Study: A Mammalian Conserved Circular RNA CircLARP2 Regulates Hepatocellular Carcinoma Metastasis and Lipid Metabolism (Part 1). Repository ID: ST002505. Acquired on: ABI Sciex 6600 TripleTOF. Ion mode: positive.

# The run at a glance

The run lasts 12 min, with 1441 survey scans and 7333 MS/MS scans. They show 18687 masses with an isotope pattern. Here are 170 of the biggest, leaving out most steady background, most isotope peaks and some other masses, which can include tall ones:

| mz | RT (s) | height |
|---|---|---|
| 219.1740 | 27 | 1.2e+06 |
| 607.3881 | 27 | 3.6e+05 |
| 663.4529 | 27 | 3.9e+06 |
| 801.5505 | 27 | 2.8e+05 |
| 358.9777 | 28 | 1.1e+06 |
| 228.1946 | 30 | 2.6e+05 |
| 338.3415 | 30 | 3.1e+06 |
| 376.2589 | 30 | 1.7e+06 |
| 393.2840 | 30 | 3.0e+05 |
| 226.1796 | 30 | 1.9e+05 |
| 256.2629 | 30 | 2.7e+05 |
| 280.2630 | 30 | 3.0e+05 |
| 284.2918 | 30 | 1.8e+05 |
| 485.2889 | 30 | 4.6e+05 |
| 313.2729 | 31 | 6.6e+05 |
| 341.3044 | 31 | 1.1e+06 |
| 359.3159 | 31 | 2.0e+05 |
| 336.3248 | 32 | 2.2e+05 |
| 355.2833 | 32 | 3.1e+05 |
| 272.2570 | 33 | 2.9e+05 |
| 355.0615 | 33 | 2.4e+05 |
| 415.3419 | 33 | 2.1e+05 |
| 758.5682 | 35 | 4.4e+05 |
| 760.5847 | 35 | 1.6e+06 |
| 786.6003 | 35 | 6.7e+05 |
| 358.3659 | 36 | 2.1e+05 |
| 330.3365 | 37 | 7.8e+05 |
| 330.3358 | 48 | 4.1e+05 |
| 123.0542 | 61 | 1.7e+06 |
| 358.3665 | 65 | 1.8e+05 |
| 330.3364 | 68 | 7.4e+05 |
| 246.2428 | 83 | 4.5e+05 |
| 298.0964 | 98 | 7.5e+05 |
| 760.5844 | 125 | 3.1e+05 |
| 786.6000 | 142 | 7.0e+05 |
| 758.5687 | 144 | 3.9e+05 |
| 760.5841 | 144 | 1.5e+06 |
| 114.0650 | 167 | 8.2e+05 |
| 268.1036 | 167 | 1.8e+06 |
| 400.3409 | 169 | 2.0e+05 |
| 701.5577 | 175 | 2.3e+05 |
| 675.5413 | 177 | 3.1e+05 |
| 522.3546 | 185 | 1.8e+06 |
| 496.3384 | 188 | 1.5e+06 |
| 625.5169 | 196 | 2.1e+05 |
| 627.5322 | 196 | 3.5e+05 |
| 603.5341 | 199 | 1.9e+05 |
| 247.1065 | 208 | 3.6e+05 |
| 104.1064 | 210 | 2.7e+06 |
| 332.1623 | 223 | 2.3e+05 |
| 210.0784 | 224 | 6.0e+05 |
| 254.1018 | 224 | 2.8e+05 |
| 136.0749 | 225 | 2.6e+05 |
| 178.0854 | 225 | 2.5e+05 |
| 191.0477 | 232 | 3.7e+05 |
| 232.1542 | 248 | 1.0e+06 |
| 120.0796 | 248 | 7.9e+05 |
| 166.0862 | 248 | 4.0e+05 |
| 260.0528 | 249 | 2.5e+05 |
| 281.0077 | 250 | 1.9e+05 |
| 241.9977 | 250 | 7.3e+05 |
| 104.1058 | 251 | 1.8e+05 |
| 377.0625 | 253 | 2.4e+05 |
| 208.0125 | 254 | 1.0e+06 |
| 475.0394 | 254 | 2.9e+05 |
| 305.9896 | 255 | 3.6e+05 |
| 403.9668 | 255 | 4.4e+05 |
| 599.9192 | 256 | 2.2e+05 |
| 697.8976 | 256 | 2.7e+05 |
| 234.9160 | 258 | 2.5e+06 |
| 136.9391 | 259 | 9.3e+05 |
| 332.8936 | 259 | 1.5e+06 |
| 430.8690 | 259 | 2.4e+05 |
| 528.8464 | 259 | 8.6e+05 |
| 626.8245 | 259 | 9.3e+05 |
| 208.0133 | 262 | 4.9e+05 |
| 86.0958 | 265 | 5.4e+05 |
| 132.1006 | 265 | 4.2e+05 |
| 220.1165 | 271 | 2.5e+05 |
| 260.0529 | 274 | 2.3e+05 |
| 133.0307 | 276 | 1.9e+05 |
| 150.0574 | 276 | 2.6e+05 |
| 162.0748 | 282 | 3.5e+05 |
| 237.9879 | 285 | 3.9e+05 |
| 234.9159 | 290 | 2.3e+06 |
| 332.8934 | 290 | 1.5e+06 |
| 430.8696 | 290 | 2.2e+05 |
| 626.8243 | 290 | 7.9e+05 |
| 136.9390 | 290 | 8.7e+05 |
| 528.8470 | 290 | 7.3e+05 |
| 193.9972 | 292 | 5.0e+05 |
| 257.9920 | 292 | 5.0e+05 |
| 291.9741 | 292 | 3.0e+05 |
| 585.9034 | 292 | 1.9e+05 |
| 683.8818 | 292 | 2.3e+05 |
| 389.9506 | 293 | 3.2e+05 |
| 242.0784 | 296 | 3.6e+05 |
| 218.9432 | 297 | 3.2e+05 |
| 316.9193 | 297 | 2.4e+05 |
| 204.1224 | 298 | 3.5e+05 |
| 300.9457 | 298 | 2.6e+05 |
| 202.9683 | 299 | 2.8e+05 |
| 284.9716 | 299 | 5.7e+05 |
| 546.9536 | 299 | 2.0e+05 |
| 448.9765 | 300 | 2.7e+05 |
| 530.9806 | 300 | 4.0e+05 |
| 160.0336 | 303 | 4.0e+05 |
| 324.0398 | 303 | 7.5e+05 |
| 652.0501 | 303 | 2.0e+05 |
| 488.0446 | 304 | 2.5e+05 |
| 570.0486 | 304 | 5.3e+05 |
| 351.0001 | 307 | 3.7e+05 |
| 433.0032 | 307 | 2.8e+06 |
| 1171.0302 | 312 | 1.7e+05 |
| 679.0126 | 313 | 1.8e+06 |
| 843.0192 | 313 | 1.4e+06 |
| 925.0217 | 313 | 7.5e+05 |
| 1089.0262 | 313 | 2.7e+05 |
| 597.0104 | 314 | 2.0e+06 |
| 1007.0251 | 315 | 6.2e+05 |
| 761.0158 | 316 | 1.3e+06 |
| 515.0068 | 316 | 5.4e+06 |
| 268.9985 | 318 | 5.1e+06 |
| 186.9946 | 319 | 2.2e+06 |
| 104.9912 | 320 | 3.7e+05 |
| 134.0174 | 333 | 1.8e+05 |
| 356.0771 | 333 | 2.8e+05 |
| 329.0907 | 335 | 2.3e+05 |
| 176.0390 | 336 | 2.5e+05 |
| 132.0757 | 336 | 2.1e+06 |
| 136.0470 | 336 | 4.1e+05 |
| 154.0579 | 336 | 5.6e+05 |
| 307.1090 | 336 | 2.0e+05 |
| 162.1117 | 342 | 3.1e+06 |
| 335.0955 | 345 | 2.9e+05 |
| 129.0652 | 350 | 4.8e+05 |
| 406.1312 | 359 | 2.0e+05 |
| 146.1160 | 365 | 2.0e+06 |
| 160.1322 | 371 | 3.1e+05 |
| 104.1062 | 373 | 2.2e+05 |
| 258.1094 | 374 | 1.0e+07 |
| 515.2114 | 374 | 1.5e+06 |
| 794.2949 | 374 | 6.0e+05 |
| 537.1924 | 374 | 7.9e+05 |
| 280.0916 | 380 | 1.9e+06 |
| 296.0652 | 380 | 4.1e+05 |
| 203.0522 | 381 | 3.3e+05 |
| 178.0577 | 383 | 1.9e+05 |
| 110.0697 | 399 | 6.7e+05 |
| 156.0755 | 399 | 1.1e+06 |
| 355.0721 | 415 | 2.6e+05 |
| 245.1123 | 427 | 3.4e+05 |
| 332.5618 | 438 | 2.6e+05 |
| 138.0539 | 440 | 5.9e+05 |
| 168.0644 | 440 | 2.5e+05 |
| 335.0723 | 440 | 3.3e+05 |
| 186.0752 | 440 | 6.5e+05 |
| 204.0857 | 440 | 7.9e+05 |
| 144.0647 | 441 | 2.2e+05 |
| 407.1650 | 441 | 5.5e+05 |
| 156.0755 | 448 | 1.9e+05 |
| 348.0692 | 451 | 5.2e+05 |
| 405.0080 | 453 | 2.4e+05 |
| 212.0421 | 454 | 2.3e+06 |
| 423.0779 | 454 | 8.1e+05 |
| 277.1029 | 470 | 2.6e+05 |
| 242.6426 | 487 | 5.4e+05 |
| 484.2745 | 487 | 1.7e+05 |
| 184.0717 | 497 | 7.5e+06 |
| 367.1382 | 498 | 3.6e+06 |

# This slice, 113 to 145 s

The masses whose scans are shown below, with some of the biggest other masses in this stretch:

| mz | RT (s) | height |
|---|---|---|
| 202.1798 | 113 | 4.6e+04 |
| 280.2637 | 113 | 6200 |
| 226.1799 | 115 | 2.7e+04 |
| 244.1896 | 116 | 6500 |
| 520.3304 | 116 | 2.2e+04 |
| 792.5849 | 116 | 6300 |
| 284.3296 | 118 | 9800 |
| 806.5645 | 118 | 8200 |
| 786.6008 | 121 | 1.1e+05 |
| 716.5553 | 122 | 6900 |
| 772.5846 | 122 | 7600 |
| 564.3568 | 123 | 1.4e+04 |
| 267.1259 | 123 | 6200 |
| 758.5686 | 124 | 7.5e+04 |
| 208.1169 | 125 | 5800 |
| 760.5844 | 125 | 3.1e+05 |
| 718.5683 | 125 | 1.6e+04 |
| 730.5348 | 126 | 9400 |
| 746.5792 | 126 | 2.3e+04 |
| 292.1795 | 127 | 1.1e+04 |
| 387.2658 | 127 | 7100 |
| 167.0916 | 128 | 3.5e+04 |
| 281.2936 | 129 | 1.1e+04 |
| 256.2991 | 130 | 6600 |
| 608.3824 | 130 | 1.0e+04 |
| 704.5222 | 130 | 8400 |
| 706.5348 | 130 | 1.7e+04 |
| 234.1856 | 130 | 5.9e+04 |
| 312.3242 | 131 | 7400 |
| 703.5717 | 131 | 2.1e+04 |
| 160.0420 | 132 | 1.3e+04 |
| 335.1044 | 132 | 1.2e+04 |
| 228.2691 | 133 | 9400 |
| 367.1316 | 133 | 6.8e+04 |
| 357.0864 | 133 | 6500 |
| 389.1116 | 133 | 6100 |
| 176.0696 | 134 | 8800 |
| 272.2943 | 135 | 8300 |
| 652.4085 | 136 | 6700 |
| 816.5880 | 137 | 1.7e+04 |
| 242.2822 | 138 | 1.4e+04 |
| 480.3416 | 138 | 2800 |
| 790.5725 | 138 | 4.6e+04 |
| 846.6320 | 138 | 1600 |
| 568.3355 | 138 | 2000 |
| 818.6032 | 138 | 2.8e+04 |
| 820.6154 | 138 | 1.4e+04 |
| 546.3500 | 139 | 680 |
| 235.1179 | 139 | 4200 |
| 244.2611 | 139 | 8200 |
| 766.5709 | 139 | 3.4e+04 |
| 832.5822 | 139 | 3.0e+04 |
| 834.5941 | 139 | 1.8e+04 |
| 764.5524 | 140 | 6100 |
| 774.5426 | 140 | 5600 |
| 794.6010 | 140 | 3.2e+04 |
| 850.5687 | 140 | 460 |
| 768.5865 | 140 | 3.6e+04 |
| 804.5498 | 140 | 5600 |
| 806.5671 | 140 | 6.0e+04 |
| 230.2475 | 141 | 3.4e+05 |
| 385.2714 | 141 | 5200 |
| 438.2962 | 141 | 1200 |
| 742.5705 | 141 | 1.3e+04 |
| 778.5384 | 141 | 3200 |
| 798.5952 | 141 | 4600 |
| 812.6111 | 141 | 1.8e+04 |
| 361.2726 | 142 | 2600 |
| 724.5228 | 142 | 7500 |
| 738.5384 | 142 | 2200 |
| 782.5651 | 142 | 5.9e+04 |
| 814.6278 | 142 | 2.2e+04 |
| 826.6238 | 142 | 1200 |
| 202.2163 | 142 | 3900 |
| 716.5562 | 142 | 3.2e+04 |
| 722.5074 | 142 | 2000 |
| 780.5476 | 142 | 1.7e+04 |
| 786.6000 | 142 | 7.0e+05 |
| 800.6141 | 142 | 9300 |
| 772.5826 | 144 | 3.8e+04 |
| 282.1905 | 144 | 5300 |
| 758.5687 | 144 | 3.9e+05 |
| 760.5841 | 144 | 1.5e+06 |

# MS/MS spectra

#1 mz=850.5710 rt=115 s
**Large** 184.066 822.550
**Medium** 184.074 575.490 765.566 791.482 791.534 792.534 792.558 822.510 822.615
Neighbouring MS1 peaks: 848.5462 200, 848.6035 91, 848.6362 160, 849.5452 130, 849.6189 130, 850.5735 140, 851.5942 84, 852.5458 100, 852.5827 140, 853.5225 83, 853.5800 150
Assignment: Ion formula probably C46H86KNO8P+. This ion alone may not settle the call.

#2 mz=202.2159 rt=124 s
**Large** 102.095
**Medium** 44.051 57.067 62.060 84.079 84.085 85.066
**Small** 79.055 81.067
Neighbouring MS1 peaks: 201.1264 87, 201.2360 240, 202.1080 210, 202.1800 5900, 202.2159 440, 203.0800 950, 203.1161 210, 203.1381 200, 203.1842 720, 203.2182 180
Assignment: By mass alone: 62.060 C2H8NO+. The spectrum may be mixed.

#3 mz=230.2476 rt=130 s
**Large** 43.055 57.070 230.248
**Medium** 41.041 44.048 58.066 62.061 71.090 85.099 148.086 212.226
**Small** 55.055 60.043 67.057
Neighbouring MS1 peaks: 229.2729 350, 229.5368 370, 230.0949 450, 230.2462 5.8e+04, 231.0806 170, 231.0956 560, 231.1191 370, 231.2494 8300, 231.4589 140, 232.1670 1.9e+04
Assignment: Ion formula C14H32NO+; adduct and structure open.

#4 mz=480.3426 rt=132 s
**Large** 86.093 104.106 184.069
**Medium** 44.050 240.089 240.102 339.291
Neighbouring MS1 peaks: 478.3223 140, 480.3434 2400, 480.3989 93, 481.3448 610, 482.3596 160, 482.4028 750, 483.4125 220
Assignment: Ion formula C24H51NO6P+; adduct and structure open. Class: Glycerophospholipids. May be an in-source fragment.

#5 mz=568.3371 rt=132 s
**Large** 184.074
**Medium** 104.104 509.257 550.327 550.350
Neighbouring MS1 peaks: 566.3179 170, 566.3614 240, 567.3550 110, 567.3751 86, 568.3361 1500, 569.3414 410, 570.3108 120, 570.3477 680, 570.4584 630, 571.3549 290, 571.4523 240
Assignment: Neutral losses: H2O to 550.327. Probably LPC 22:6, C30H50NO7P, as [M+H]+.

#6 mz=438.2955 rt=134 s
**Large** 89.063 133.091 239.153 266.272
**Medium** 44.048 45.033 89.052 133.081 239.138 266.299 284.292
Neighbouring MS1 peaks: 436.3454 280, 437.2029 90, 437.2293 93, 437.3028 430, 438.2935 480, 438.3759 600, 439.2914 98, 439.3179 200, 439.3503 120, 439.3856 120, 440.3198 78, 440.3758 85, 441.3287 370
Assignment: Ion formula probably C21H45NO6P+. A better scan would help confirm this. The spectrum may be mixed.

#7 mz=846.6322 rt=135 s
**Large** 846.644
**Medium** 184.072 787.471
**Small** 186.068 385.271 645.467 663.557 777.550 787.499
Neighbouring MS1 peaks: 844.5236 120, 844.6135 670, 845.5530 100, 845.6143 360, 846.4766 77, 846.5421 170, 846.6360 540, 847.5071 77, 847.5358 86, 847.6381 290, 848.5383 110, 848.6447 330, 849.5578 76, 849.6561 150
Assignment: ether phosphatidylcholine; PC O-42:7; C50H88NO7P; [M+H]+. Sum composition; the individual chains are not resolved.

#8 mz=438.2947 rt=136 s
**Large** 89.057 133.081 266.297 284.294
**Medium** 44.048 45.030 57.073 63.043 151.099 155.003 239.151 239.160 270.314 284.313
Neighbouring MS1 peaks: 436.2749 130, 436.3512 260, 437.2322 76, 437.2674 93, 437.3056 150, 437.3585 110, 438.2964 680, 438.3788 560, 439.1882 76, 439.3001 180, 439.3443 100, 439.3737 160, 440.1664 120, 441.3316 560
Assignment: Ion formula C21H45NO6P+; adduct and structure open. A better scan would help confirm this. The spectrum may be mixed.

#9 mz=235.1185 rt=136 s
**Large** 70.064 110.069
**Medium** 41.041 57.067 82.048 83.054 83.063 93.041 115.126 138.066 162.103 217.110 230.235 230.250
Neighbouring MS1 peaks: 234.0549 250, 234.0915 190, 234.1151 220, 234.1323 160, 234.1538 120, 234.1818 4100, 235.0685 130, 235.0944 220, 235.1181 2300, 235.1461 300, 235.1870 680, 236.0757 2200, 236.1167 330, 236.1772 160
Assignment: Neutral losses: H2O to 217.110. Ion formula C11H15N4O2+; adduct and structure open. Much of the strong signal is not assigned to this ion.

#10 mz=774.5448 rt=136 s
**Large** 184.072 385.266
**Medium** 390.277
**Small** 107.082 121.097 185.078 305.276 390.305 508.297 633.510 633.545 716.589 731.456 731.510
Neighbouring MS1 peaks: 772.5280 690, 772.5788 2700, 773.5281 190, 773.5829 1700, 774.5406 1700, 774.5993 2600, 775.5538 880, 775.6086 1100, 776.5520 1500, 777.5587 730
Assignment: Ion formula C45H77NO7P+; adduct and structure open. Class: Glycerophospholipids.

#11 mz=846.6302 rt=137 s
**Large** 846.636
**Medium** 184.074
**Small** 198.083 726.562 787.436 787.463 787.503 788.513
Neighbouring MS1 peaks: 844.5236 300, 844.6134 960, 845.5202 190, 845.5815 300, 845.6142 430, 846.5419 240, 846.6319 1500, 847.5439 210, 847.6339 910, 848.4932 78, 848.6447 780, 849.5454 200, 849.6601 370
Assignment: [M+H]+ of PC O-42:7, C50H88NO7P (rule-based lipid annotation). Only the total of carbons and double bonds is known.

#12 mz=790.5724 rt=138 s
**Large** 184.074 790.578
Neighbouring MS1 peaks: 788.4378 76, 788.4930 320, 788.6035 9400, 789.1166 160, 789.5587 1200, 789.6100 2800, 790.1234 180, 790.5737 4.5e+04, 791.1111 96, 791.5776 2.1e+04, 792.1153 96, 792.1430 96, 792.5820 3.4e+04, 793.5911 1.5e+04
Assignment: Ion formula C44H82NNaO7P+; adduct and structure open. Class: Glycerophospholipids. This ion alone may not settle the call.

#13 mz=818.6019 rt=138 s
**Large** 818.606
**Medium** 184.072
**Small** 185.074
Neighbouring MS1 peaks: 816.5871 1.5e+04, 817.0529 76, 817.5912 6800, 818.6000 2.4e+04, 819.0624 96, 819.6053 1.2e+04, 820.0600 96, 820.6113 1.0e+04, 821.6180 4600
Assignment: Lipid: PC O-40:7 (C48H84NO7P, [M+H]+).

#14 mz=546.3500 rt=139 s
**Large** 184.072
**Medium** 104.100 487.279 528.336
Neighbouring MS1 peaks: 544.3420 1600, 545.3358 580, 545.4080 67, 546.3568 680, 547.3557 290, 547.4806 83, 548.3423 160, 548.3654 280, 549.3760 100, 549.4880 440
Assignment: Neutral losses: C3H9N to 487.279. Ion formula C26H54NNaO7P+; adduct and structure open. Class: Glycerophospholipids. A better scan would help confirm this.

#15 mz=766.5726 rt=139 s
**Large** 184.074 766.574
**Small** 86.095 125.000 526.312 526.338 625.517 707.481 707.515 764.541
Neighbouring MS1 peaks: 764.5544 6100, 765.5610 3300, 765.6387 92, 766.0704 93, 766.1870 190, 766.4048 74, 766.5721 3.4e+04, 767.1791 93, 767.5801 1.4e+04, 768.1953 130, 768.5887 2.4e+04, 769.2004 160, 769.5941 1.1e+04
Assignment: [M+H]+ of PC O-36:5, C44H80NO7P (rule-based lipid annotation). Sum composition; the individual chains are not resolved.

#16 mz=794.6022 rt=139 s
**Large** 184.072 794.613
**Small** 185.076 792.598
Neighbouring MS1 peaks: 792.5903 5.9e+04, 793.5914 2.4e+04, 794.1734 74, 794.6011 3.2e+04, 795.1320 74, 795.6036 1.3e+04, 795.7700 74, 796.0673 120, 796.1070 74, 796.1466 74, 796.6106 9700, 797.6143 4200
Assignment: [M+H]+ of PC O-38:5, C46H84NO7P (rule-based lipid annotation). Sum composition; the individual chains are not resolved.

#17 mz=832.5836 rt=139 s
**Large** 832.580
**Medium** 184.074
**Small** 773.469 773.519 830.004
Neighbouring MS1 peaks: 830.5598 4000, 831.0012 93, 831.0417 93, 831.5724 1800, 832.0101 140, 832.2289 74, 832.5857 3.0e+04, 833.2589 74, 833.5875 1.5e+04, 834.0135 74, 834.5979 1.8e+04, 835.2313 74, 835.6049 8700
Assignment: Ion formula C46H84NNaO8P+; adduct and structure open. Class: Glycerophospholipids. This ion alone may not settle the call.

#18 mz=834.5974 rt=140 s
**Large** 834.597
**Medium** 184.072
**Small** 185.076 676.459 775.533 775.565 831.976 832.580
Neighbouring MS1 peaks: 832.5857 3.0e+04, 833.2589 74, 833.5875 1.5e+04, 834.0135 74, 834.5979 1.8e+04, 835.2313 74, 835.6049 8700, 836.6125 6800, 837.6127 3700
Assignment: Lipid PC 40:6 (C48H84NO8P, [M+H]+); chains and positions are not fixed.

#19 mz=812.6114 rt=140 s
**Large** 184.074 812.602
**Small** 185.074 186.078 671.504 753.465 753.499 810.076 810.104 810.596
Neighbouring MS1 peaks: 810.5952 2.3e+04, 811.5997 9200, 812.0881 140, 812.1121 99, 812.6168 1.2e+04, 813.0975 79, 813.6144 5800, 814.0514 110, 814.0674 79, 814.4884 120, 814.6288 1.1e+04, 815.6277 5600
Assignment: Fragments are those of a phosphatidylcholine. Mass fits PC 38:3, C46H86NO8P, as [M+H]+. Sum composition; the individual chains are not resolved.

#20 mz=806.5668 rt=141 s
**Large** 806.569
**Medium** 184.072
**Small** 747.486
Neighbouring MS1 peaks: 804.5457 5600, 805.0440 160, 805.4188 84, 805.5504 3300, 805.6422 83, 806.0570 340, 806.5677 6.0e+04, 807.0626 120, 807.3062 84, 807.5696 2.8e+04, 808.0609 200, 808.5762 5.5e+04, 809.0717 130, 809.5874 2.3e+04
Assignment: Lipid PC 38:6 (C46H80NO8P, [M+H]+); chains and positions are not fixed.

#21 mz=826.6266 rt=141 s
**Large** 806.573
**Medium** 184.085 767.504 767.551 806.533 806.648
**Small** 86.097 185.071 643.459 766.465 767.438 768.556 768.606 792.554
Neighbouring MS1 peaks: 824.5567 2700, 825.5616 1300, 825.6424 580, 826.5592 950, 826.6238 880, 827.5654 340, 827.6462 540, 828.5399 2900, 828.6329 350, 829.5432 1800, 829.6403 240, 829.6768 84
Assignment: By mass alone: 86.097 C5H12N+. The spectrum may be mixed.

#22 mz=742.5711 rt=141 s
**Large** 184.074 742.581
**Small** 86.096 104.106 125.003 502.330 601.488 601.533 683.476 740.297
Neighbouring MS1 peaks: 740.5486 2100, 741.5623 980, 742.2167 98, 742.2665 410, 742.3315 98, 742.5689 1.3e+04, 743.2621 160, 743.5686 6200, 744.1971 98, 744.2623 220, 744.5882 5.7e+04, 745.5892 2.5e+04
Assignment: [M+H]+ of PC O-34:3, C42H80NO7P (rule-based lipid annotation). Only the total of carbons and double bonds is known.

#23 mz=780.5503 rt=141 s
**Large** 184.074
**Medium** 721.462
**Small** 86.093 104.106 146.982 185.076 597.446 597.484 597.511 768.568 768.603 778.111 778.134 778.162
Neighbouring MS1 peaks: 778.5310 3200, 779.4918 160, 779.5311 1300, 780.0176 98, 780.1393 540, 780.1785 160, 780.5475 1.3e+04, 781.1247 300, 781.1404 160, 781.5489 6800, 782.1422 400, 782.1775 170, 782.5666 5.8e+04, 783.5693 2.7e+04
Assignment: Ion C44H79NO8P+, likely [M+H]+ of C44H78NO8P; structure open. Class: Glycerophospholipids.

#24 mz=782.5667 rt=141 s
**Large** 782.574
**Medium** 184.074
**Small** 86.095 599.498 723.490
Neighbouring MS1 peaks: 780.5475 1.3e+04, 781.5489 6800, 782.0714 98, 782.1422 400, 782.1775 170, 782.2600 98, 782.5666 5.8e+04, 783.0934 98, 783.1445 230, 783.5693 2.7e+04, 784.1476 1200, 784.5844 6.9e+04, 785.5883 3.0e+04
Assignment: Ion formula probably C42H82NNaO8P+.

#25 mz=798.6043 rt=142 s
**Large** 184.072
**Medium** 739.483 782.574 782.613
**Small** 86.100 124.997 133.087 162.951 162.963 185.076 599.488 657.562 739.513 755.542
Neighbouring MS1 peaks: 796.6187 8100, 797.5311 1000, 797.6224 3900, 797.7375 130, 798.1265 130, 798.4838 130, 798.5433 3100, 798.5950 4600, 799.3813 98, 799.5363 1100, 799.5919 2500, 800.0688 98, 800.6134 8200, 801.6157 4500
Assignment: Ion formula probably C45H85NO8P+.

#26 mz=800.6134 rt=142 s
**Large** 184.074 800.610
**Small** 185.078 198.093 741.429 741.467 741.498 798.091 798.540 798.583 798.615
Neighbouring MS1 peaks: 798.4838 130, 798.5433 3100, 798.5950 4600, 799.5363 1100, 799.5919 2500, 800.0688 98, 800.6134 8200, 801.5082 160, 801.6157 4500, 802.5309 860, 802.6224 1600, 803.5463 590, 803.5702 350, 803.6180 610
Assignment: Ion formula probably C45H87NO8P+.

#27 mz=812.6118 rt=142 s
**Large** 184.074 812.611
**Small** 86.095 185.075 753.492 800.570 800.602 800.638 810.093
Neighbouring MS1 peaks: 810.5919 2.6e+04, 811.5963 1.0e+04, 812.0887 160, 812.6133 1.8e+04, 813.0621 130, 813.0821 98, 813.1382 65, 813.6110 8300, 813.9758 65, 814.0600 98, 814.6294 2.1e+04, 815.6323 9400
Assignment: phosphatidylcholine; PC 38:3; C46H86NO8P; [M+H]+. Only the total of carbons and double bonds is known.

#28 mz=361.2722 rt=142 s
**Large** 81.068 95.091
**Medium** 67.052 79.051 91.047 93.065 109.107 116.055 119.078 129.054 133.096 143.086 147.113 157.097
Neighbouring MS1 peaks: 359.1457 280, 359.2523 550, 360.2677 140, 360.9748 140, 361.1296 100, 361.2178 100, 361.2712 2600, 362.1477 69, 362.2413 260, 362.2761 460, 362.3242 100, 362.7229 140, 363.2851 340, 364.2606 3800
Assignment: Ion formula C23H37O3+; adduct and structure open. May be an in-source fragment. Much of the strong signal is not assigned to this ion.

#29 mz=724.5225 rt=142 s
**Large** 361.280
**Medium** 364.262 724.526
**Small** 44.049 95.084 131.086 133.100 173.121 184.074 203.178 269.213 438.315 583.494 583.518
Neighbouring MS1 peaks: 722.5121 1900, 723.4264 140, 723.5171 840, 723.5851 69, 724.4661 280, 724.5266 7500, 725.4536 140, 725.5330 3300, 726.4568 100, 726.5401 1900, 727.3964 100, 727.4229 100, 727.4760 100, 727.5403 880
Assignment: Ion formula C41H75NO7P+; adduct and structure open.

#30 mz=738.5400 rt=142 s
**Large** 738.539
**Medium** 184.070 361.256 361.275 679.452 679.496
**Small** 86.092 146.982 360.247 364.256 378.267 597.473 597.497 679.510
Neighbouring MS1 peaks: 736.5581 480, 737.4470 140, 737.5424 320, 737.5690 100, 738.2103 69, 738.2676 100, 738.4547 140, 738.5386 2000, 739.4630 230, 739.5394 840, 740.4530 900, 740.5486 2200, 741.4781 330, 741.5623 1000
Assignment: Ion formula probably C40H78NNaO7P+. This ion alone may not settle the call.

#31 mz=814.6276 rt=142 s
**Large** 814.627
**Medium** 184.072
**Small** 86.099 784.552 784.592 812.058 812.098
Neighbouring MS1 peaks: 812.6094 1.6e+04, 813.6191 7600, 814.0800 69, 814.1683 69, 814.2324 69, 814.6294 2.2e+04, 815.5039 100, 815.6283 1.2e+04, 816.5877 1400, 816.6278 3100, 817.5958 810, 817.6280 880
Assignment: phosphatidylcholine; PC 38:2; C46H88NO8P; [M+H]+. Only the total of carbons and double bonds is known.

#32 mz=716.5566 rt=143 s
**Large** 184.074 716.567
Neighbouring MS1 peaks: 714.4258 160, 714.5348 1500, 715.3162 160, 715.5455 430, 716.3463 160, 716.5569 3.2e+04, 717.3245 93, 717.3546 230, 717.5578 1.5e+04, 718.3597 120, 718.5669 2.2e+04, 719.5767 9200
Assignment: Probably PC O-32:2, C40H78NO7P, as [M+H]+.

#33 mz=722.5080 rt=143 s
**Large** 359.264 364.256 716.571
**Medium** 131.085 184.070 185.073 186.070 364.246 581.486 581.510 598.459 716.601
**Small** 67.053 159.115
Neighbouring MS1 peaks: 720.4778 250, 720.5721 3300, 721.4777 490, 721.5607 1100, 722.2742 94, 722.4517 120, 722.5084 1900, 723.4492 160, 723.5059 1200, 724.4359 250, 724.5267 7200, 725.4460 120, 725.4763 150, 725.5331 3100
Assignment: Neutral losses: C2H8NO4P to 581.486. Ion formula probably C41H73NO7P+.

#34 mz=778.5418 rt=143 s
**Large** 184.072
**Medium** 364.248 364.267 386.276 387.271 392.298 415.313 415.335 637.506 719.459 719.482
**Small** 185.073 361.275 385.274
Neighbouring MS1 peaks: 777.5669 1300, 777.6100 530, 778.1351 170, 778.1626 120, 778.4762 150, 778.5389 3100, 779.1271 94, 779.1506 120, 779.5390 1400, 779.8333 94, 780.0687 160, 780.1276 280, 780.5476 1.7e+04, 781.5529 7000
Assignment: Tentatively the lipid PC 36:6 (C44H76NO8P, [M+H]+). A better scan would help confirm this.

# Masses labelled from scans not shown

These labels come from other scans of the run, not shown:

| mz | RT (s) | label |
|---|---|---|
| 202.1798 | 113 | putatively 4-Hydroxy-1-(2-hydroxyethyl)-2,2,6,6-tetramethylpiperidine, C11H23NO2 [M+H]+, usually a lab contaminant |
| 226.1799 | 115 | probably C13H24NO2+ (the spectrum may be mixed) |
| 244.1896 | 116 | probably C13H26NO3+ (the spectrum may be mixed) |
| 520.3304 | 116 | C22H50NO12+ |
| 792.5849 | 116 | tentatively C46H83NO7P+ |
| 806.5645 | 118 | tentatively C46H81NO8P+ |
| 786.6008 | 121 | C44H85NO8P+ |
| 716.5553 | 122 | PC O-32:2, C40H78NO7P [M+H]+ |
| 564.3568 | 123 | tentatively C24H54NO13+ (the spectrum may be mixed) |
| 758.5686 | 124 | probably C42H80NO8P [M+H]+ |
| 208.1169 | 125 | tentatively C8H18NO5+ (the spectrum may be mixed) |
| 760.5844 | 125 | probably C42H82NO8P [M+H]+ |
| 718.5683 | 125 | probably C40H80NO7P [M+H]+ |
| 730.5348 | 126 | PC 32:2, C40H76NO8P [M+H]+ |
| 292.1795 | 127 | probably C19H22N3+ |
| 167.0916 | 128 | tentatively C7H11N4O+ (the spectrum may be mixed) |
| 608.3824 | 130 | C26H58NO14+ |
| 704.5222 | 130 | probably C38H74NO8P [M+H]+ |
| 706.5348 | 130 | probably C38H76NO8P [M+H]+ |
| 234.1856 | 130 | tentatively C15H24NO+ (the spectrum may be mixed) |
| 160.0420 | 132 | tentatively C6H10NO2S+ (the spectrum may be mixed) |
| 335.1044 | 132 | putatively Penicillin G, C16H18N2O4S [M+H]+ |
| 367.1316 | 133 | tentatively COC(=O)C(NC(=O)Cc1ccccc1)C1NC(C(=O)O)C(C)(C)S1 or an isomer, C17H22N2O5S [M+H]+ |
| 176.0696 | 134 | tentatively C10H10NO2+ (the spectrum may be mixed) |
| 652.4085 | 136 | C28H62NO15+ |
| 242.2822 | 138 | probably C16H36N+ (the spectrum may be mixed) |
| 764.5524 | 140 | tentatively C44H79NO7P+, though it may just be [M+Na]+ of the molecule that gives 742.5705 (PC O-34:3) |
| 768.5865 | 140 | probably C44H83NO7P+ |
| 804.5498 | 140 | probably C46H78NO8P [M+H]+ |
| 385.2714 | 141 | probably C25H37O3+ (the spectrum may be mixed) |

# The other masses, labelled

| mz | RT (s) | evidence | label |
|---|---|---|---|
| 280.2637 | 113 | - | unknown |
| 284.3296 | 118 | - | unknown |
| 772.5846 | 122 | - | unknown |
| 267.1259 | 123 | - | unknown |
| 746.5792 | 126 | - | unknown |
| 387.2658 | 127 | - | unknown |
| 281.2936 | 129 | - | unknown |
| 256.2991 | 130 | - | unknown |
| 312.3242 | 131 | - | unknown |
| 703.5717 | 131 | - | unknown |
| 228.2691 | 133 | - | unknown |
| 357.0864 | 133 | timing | probably [M+Na]+ of the molecule that gives 335.1044 (putatively Penicillin G) |
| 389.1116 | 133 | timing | probably [M+Na]+ of the molecule that gives 367.1316 (C17H22N2O5S) |
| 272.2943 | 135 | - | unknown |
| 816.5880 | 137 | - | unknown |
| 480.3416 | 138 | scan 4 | C24H51NO6P+ |
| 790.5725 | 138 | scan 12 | probably C44H82NNaO7P+ |
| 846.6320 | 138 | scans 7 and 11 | PC O-42:7, C50H88NO7P [M+H]+ |
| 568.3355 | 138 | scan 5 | likely LPC 22:6, C30H50NO7P [M+H]+ |
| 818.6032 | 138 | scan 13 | PC O-40:7, C48H84NO7P [M+H]+ |
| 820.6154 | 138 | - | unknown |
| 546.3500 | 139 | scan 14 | probably C26H54NNaO7P+ |
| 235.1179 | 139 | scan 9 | probably C11H15N4O2+ (the spectrum may be mixed) |
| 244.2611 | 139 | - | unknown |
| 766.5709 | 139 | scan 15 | PC O-36:5, C44H80NO7P [M+H]+ |
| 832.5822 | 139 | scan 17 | probably C46H84NNaO8P+ |
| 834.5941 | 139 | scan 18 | PC 40:6, C48H84NO8P [M+H]+ |
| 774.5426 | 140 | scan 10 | C45H77NO7P+ |
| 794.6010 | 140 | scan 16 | PC O-38:5, C46H84NO7P [M+H]+ |
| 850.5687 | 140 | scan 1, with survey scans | probably an isotope peak of 848.5717, and not the ion that its scan alone suggests |
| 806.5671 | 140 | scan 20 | PC 38:6, C46H80NO8P [M+H]+ |
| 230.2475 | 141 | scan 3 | C14H32NO+ |
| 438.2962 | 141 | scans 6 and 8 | tentatively C21H45NO6P+ (the spectrum may be mixed) |
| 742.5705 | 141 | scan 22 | PC O-34:3, C42H80NO7P [M+H]+ |
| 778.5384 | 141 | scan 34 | tentatively PC 36:6, C44H76NO8P [M+H]+ |
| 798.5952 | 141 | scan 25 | tentatively C45H85NO8P+ |
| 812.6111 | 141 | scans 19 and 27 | PC 38:3, C46H86NO8P [M+H]+ |
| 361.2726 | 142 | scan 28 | probably C23H37O3+ (the spectrum may be mixed) |
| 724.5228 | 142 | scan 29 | probably C41H75NO7P+ |
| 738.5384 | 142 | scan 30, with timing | probably [M+Na]+ of the molecule that gives 716.5562 (likely PC O-32:2) |
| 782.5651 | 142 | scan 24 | tentatively C42H82NNaO8P+ |
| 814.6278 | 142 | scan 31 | PC 38:2, C46H88NO8P [M+H]+ |
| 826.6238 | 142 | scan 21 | unknown |
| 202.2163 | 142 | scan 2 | unknown |
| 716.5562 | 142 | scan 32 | likely PC O-32:2, C40H78NO7P [M+H]+ |
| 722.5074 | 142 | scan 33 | tentatively C41H73NO7P+ |
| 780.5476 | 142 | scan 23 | probably C44H78NO8P [M+H]+ |
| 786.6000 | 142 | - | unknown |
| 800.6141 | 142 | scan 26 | tentatively C45H87NO8P+ |
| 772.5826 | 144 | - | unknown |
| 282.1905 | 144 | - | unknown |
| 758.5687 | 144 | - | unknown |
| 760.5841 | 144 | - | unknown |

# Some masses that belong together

- At 132 s, 2 masses probably come from one molecule, putatively Penicillin G (C16H18N2O4S): 335.1044 [M+H]+ and 357.0864 [M+Na]+.
- At 133 s, 2 masses probably come from one molecule, tentatively COC(=O)C(NC(=O)Cc1ccccc1)C1NC(C(=O)O)C(C)(C)S1 or an isomer (C17H22N2O5S): 367.1316 [M+H]+ and 389.1116 [M+Na]+.
- At 142 s, 2 masses probably come from one molecule, likely PC O-32:2 (C40H78NO7P): 716.5562 [M+H]+ and 738.5384 [M+Na]+.